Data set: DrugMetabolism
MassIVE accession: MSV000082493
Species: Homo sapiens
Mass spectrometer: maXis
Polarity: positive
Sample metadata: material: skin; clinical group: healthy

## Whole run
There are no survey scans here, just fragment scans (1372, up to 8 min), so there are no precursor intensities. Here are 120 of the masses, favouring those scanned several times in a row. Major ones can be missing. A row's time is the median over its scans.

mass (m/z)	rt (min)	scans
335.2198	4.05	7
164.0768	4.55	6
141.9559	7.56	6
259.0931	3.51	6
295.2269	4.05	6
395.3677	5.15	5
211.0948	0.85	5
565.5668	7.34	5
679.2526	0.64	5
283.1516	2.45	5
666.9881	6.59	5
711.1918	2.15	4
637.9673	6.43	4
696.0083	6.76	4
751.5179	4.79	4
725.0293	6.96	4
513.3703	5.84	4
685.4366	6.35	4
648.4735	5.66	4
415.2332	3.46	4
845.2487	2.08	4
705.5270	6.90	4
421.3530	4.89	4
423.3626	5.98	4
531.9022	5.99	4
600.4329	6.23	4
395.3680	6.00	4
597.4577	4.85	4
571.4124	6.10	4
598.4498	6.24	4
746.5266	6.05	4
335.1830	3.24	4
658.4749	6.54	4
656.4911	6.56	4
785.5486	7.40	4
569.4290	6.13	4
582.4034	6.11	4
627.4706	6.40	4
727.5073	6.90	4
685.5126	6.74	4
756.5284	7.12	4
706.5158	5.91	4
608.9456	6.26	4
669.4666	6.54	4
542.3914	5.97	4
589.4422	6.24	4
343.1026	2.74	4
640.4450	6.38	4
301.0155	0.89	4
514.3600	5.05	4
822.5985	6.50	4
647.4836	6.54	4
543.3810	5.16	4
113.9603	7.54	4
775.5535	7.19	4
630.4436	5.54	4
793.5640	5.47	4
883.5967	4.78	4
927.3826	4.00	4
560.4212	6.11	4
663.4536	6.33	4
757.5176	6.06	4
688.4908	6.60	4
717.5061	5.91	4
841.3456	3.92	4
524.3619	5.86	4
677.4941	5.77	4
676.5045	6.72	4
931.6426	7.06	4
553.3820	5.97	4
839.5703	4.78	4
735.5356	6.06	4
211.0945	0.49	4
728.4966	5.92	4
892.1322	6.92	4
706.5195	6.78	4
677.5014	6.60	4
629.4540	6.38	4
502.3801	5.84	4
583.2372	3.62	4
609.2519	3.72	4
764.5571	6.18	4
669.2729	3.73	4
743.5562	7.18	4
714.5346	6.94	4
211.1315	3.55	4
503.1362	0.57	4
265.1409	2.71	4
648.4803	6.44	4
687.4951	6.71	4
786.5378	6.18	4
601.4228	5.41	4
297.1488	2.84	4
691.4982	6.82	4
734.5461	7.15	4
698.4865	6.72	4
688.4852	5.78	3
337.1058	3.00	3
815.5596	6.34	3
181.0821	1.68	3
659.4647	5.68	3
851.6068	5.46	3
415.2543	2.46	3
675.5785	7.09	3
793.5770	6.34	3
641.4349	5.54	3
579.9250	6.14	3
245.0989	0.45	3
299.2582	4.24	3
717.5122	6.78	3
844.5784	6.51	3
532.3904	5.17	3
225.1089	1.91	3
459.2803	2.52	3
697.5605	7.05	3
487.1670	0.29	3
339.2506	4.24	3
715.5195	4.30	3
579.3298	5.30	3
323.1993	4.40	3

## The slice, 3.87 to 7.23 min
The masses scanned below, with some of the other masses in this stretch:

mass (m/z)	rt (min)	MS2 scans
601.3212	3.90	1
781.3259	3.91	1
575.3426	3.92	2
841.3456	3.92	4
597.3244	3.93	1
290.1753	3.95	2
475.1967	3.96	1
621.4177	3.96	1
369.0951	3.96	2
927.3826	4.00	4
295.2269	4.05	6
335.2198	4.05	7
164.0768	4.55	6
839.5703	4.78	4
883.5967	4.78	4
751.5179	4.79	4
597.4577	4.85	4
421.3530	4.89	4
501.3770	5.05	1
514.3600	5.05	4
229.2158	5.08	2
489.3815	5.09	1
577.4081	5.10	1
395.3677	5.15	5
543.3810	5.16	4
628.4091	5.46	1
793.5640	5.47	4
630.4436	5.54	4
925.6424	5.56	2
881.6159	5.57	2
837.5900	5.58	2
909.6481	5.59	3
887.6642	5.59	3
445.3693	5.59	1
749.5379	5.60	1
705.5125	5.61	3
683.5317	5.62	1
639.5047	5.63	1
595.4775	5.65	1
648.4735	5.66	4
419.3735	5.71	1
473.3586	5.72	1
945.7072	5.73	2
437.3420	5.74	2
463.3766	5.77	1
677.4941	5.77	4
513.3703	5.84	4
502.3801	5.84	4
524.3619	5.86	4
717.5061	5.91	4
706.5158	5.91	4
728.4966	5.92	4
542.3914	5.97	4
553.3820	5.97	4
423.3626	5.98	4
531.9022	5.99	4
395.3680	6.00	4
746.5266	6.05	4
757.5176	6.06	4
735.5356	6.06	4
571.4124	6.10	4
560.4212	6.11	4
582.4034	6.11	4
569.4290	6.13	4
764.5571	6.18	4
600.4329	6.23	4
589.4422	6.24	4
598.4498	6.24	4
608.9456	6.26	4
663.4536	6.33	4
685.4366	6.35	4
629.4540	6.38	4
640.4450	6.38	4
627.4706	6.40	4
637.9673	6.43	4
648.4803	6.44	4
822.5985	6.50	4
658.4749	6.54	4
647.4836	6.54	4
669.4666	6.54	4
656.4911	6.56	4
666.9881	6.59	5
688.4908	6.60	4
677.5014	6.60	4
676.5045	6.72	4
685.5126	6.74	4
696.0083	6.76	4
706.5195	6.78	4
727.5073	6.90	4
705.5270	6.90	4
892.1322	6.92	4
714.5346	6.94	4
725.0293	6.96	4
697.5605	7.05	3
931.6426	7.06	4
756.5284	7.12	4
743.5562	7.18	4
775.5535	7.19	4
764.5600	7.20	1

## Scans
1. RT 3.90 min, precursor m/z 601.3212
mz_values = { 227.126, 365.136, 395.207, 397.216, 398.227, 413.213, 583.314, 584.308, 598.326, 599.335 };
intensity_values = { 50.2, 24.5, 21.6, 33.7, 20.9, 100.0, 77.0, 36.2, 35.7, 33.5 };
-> Likely Tetrahydropiperine, O=C(CCCCc1ccc2c(c1)OCO2)N1CCCCC1 (C17H23NO3, [2M+Na]+). Another ion of the same compound would help confirm this. (p = 0.71).
Fragment ions:
395.207 C25H28N2NaO+
413.213 C28H29O3+
583.314 C34H44N2NaO5+ (loss of H2O)

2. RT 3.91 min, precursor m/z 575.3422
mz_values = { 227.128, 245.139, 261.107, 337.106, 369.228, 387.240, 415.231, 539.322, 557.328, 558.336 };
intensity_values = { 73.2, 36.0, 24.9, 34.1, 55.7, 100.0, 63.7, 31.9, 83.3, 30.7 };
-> Tentative composition C29H51O11+.
Fragment ions:
227.128 C12H19O4+
245.139 C12H21O5+
369.228 C20H33O6+
387.240 C20H35O7+
415.231 C21H35O8+
539.322 C29H47O9+ (loss of 2 H2O)
557.328 C29H49O10+ (loss of H2O)

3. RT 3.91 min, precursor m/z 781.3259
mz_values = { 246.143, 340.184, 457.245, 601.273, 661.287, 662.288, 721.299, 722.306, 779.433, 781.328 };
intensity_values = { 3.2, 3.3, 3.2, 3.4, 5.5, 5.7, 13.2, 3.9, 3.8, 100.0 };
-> Tentative composition C36H54NaO17+. (p = 0.57).
Fragment ions:
457.245 C23H37O9+
721.299 C34H50NaO15+ (loss of C2H4O2)
781.328 precursor

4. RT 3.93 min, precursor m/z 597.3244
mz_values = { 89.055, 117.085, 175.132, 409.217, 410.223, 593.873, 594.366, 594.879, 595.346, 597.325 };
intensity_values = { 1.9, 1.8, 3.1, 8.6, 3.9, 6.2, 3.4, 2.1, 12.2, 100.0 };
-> The ion is C29H50NaO11+. A better scan would help confirm this.

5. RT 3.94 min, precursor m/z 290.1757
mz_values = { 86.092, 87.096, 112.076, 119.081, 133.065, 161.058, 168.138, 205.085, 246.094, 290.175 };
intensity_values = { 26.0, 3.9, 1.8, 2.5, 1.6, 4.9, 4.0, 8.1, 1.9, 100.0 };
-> The ion is C17H24NO3+.

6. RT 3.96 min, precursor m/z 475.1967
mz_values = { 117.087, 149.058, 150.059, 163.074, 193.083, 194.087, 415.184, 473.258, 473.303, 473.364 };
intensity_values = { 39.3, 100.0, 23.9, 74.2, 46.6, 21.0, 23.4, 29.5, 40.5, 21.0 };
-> Tentative composition C25H31O9+. A better scan would help confirm this.

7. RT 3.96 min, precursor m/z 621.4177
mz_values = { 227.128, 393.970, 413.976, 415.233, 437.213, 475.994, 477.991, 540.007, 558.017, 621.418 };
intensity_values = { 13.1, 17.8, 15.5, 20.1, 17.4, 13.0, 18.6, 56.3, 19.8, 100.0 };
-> Tentative composition C30H62NaO11+. Another ion of the same compound would help confirm this. Much of the strong signal is not assigned to this ion.

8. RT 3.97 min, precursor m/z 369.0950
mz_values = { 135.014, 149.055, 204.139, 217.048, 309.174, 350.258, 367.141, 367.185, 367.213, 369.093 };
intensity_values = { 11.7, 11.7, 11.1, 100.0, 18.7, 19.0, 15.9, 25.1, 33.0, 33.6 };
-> Tentative composition C18H18NaO7+. A better scan would help confirm this.

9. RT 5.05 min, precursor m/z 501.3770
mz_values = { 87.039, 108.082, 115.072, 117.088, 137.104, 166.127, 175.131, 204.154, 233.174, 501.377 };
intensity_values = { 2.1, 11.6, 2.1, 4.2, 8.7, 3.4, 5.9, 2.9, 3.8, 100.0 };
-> Tentative composition C26H54NaO7+. Another ion of the same compound would help confirm this.

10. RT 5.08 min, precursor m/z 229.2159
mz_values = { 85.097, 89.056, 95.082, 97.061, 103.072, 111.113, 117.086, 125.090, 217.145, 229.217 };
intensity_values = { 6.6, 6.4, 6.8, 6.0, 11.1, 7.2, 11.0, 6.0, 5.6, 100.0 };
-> Tentative composition C14H29O2+.

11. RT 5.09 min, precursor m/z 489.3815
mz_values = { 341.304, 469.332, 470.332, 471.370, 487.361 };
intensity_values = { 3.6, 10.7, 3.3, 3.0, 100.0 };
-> Candidate ion formulas, none certain: C27H53O7+, score 0.62. The first would be C27H52O7 as [M+H]+.

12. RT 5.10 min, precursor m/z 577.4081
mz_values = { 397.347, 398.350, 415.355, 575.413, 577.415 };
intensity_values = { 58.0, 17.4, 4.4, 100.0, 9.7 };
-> Tentative composition C34H57O7+. A better scan would help confirm this. Much of the strong signal is not assigned to this ion.

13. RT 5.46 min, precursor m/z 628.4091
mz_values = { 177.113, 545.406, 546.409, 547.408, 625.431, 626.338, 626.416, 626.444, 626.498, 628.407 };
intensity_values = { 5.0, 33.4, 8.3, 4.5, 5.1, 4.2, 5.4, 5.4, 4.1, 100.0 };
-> Unknown.

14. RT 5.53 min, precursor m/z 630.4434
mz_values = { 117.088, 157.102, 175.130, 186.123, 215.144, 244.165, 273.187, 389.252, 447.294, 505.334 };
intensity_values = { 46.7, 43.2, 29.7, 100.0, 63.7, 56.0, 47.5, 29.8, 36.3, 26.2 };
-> Tentative composition C36H60N3O6+. The call may need more than this one scan. (p = 0.59).
Fragment ions:
157.102 C12H13+
186.123 C8H16N3O2+
215.144 C15H19O+
244.165 C11H22N3O3+
505.334 C33H45O4+

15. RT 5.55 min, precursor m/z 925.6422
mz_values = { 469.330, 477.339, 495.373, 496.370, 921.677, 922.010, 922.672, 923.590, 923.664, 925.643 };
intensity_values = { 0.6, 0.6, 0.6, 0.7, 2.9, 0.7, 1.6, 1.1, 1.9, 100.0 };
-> Tentative composition C46H94NaO16+. Another ion of the same compound would help confirm this.

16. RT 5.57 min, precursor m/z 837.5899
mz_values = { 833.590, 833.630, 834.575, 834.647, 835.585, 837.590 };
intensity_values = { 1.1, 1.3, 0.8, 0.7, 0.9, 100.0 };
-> Tentative composition C42H86NaO14+. Another ion of the same compound would help confirm this.

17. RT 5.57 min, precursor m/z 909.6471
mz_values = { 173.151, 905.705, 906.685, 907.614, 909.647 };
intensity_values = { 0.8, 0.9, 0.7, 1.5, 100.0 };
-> Tentative composition C46H94NaO15+. Another ion of the same compound would help confirm this.

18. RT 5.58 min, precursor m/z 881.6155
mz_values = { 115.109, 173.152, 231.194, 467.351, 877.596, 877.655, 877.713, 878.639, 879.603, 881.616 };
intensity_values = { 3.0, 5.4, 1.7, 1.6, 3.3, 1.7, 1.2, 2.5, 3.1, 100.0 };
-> Tentative composition C44H90NaO15+. Another ion of the same compound would help confirm this.

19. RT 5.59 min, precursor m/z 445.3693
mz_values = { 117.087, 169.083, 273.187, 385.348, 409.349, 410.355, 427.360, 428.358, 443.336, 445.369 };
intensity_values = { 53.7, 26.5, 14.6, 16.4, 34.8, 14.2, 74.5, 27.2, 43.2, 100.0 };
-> The ion is C29H49O3+. A better scan would help confirm this.

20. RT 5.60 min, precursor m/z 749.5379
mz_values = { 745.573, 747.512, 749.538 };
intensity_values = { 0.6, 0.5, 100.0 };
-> Tentative composition C38H78NaO12+. Another ion of the same compound would help confirm this.

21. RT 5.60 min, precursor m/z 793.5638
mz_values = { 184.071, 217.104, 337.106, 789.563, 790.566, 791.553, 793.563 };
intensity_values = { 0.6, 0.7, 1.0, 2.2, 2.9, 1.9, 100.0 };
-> Tentative composition C44H83NaO8P+. Another ion of the same compound would help confirm this.

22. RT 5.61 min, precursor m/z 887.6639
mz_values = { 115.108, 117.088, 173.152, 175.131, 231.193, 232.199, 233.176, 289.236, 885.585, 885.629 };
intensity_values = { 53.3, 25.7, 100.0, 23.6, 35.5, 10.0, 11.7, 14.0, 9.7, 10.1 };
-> Tentative composition C46H95O15+. (p = 0.71). Class: Organooxygen compounds. A better scan would help confirm this.
Fragment ions:
173.152 C10H21O2+
175.131 C9H19O3+
231.193 C13H27O3+
233.176 C12H25O4+
289.236 C16H33O4+
Candidates for C46H94O15 [M+H]+, with the chance of each:
CCCCOCC(C)OCC(C)OCC(C)OCC(C)OCC(C)OCC(C)OCC(C)OCC(C)OCC(C)OCC(C)OCC(C)OCC(C)OCC(C)OCC(C)O: 0.20
CCCCOC(C)COC(C)COC(C)COC(C)COC(C)COC(C)COC(C)COC(C)COC(C)COC(C)COC(C)COC(C)COC(C)COC(C)CO: 0.17
not listed: 0.63

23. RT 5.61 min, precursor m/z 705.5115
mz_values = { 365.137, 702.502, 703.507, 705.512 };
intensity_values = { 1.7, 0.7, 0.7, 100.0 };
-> Tentative composition C36H74NaO11+. Another ion of the same compound would help confirm this.

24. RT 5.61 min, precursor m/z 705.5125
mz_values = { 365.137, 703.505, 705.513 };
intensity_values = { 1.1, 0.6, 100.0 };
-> Tentative composition C36H74NaO11+. Another ion of the same compound would help confirm this.

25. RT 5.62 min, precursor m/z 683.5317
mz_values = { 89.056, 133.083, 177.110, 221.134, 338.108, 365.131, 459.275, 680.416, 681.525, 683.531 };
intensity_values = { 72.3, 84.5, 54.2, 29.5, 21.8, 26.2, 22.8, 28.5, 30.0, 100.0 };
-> Tentative composition C36H75O11+.

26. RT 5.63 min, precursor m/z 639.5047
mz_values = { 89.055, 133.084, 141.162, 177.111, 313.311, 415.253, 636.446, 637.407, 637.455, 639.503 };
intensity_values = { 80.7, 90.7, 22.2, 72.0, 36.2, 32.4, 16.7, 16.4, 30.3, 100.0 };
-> Ion C34H71O10+, likely [M+H]+ of C34H70O10; structure open. (p = 0.89). Class: Organooxygen compounds.
Fragment ions:
141.162 C10H21+
313.311 C20H41O2+
415.253 C18H39O10+
639.503 precursor
Candidates for C34H70O10 [M+H]+, with the chance of each:
CCCCCCCCCCCCCCCCOCCOCCOCCOCCOCCOCCOCCOCCOCCO: 0.45
not listed: 0.55

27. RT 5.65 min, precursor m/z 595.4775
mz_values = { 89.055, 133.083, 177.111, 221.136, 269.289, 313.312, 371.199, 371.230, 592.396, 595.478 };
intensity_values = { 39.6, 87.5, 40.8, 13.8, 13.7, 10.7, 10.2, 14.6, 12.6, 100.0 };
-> Tentative composition C32H67O9+. A better scan would help confirm this.

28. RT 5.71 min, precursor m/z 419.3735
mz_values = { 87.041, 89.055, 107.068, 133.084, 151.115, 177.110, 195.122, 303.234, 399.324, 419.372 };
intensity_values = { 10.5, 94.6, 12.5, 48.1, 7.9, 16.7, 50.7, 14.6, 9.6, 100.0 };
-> Tentative composition C24H51O5+.

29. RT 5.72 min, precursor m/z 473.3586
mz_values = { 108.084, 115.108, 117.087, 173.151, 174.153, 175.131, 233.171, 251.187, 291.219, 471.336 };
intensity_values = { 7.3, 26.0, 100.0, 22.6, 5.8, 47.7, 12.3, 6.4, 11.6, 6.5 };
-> The ion is C30H49O4+. A better scan would help confirm this. Much of the strong signal is not assigned to this ion.

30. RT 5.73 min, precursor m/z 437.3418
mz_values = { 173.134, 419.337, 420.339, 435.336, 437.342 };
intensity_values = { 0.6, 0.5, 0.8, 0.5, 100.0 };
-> Tentative composition C30H45O2+. A better scan would help confirm this.

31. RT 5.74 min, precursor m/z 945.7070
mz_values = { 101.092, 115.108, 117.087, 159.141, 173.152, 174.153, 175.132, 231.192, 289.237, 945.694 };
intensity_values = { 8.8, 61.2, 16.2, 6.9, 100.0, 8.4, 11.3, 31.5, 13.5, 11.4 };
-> Tentative composition C49H101O16+. (p = 0.53). Class: Organooxygen compounds.
Fragment ions:
173.152 C10H21O2+
175.132 C9H19O3+
231.192 C13H27O3+
289.237 C16H33O4+
945.694 precursor
Candidates for C49H100O16 [M+H]+, with the chance of each:
CCCCOC(C)COC(C)COC(C)COC(C)COC(C)COC(C)COC(C)COC(C)COC(C)COC(C)COC(C)COC(C)COC(C)COC(C)COC(C)CO: 0.11
CCCCOCC(C)OCC(C)OCC(C)OCC(C)OCC(C)OCC(C)OCC(C)OCC(C)OCC(C)OCC(C)OCC(C)OCC(C)OCC(C)OCC(C)OCC(C)O (in silico): 0.07
CC(C)COC(C)COC(C)COC(C)COC(C)COC(C)COC(C)COC(C)COC(C)COC(C)COC(C)COC(C)COC(C)COC(C)COC(C)COC(C)CO: 0.06
not listed: 0.76

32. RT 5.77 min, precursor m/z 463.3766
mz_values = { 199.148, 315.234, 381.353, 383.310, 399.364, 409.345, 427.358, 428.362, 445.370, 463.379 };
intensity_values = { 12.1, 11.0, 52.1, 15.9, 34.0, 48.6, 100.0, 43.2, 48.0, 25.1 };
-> Tentative composition C29H51O4+. A better scan would help confirm this. (p = 0.90).
Fragment ions:
199.148 C15H19+
381.353 C28H45+
383.310 C23H43O4+ (loss of C6H8)
399.364 C28H47O+ (loss of CH2O2 + H2O)
409.345 C29H45O+ (loss of 3 H2O)
427.358 C29H47O2+ (loss of 2 H2O)
445.370 C29H49O3+ (loss of H2O)

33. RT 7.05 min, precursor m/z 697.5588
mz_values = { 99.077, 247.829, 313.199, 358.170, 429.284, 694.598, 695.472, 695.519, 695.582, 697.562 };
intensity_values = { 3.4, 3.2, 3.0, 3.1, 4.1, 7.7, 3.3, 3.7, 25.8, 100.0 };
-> Tentative composition C44H74NO5+. The selected precursor is its M+1 isotope peak.

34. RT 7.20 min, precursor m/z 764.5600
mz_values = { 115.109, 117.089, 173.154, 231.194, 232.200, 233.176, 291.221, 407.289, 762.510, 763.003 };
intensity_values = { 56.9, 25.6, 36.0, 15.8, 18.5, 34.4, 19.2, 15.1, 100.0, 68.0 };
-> No annotation.

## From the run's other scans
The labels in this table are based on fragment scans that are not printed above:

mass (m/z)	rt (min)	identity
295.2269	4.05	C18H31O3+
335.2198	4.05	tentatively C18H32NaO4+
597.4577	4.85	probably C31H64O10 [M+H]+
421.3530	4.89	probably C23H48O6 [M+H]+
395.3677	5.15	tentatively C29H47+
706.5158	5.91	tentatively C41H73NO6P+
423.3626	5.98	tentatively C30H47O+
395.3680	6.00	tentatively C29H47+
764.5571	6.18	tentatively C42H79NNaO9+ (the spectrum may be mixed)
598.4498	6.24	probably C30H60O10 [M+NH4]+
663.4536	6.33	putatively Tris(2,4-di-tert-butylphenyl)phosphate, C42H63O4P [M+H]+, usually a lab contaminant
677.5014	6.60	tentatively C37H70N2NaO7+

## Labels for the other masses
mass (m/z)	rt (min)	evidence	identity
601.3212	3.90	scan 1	likely Tetrahydropiperine, C17H23NO3 [2M+Na]+
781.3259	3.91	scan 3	tentatively C36H54NaO17+
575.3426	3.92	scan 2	tentatively C29H51O11+
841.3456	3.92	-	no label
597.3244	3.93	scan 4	probably C29H50NaO11+
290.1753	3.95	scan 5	probably C17H24NO3+
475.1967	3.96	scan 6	tentatively C25H31O9+
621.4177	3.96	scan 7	tentatively C30H62NaO11+ (the spectrum may be mixed)
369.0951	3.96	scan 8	tentatively C18H18NaO7+
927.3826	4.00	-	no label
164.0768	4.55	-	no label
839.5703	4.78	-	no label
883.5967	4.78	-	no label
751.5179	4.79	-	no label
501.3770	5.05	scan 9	tentatively C26H54NaO7+
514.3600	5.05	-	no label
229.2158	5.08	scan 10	tentatively C14H29O2+
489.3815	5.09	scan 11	no label
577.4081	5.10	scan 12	tentatively C34H57O7+ (the spectrum may be mixed)
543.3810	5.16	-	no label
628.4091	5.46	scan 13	no label
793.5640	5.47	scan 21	tentatively C44H83NaO8P+
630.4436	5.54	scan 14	tentatively C36H60N3O6+
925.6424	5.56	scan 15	tentatively C46H94NaO16+
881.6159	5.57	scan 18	tentatively C44H90NaO15+
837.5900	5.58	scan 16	tentatively C42H86NaO14+
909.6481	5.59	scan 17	tentatively C46H94NaO15+
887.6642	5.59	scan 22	tentatively C46H95O15+
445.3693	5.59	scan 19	probably C29H49O3+
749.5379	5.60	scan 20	tentatively C38H78NaO12+
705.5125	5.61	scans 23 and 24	tentatively C36H74NaO11+
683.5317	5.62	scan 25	tentatively C36H75O11+
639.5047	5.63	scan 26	probably C34H70O10 [M+H]+
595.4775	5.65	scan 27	tentatively C32H67O9+
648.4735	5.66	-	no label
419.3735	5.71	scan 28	tentatively C24H51O5+
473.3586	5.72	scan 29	probably C30H49O4+ (the spectrum may be mixed)
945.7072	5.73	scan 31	tentatively C49H101O16+
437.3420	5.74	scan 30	tentatively C30H45O2+
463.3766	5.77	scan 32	tentatively C29H51O4+
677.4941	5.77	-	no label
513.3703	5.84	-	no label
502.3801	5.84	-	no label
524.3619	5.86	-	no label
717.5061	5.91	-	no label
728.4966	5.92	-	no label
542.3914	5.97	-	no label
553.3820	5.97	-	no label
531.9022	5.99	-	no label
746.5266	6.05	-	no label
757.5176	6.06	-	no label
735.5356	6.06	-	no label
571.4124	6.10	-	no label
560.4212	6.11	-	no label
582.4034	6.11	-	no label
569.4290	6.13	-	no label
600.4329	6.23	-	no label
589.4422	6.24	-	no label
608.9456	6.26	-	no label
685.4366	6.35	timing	probably [M+Na]+ of the molecule that gives 663.4536 (putatively Tris(2,4-di-tert-butylphenyl)phosphate), usually a lab contaminant
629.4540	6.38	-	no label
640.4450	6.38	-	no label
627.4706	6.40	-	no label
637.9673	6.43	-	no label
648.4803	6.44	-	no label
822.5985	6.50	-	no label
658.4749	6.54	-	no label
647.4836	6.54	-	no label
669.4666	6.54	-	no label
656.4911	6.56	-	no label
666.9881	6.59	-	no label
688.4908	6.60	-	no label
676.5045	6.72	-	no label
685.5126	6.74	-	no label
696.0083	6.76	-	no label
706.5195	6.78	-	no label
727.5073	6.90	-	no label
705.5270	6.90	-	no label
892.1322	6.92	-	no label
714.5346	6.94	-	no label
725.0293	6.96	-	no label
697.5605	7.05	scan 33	perhaps an isotope peak of C44H74NO5+
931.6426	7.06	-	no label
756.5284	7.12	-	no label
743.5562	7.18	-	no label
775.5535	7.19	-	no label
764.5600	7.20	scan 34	no label

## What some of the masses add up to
- At 6.33 min, 2 masses probably come from one molecule, putatively Tris(2,4-di-tert-butylphenyl)phosphate (C42H63O4P), usually a lab contaminant: 663.4536 [M+H]+ and 685.4366 [M+Na]+.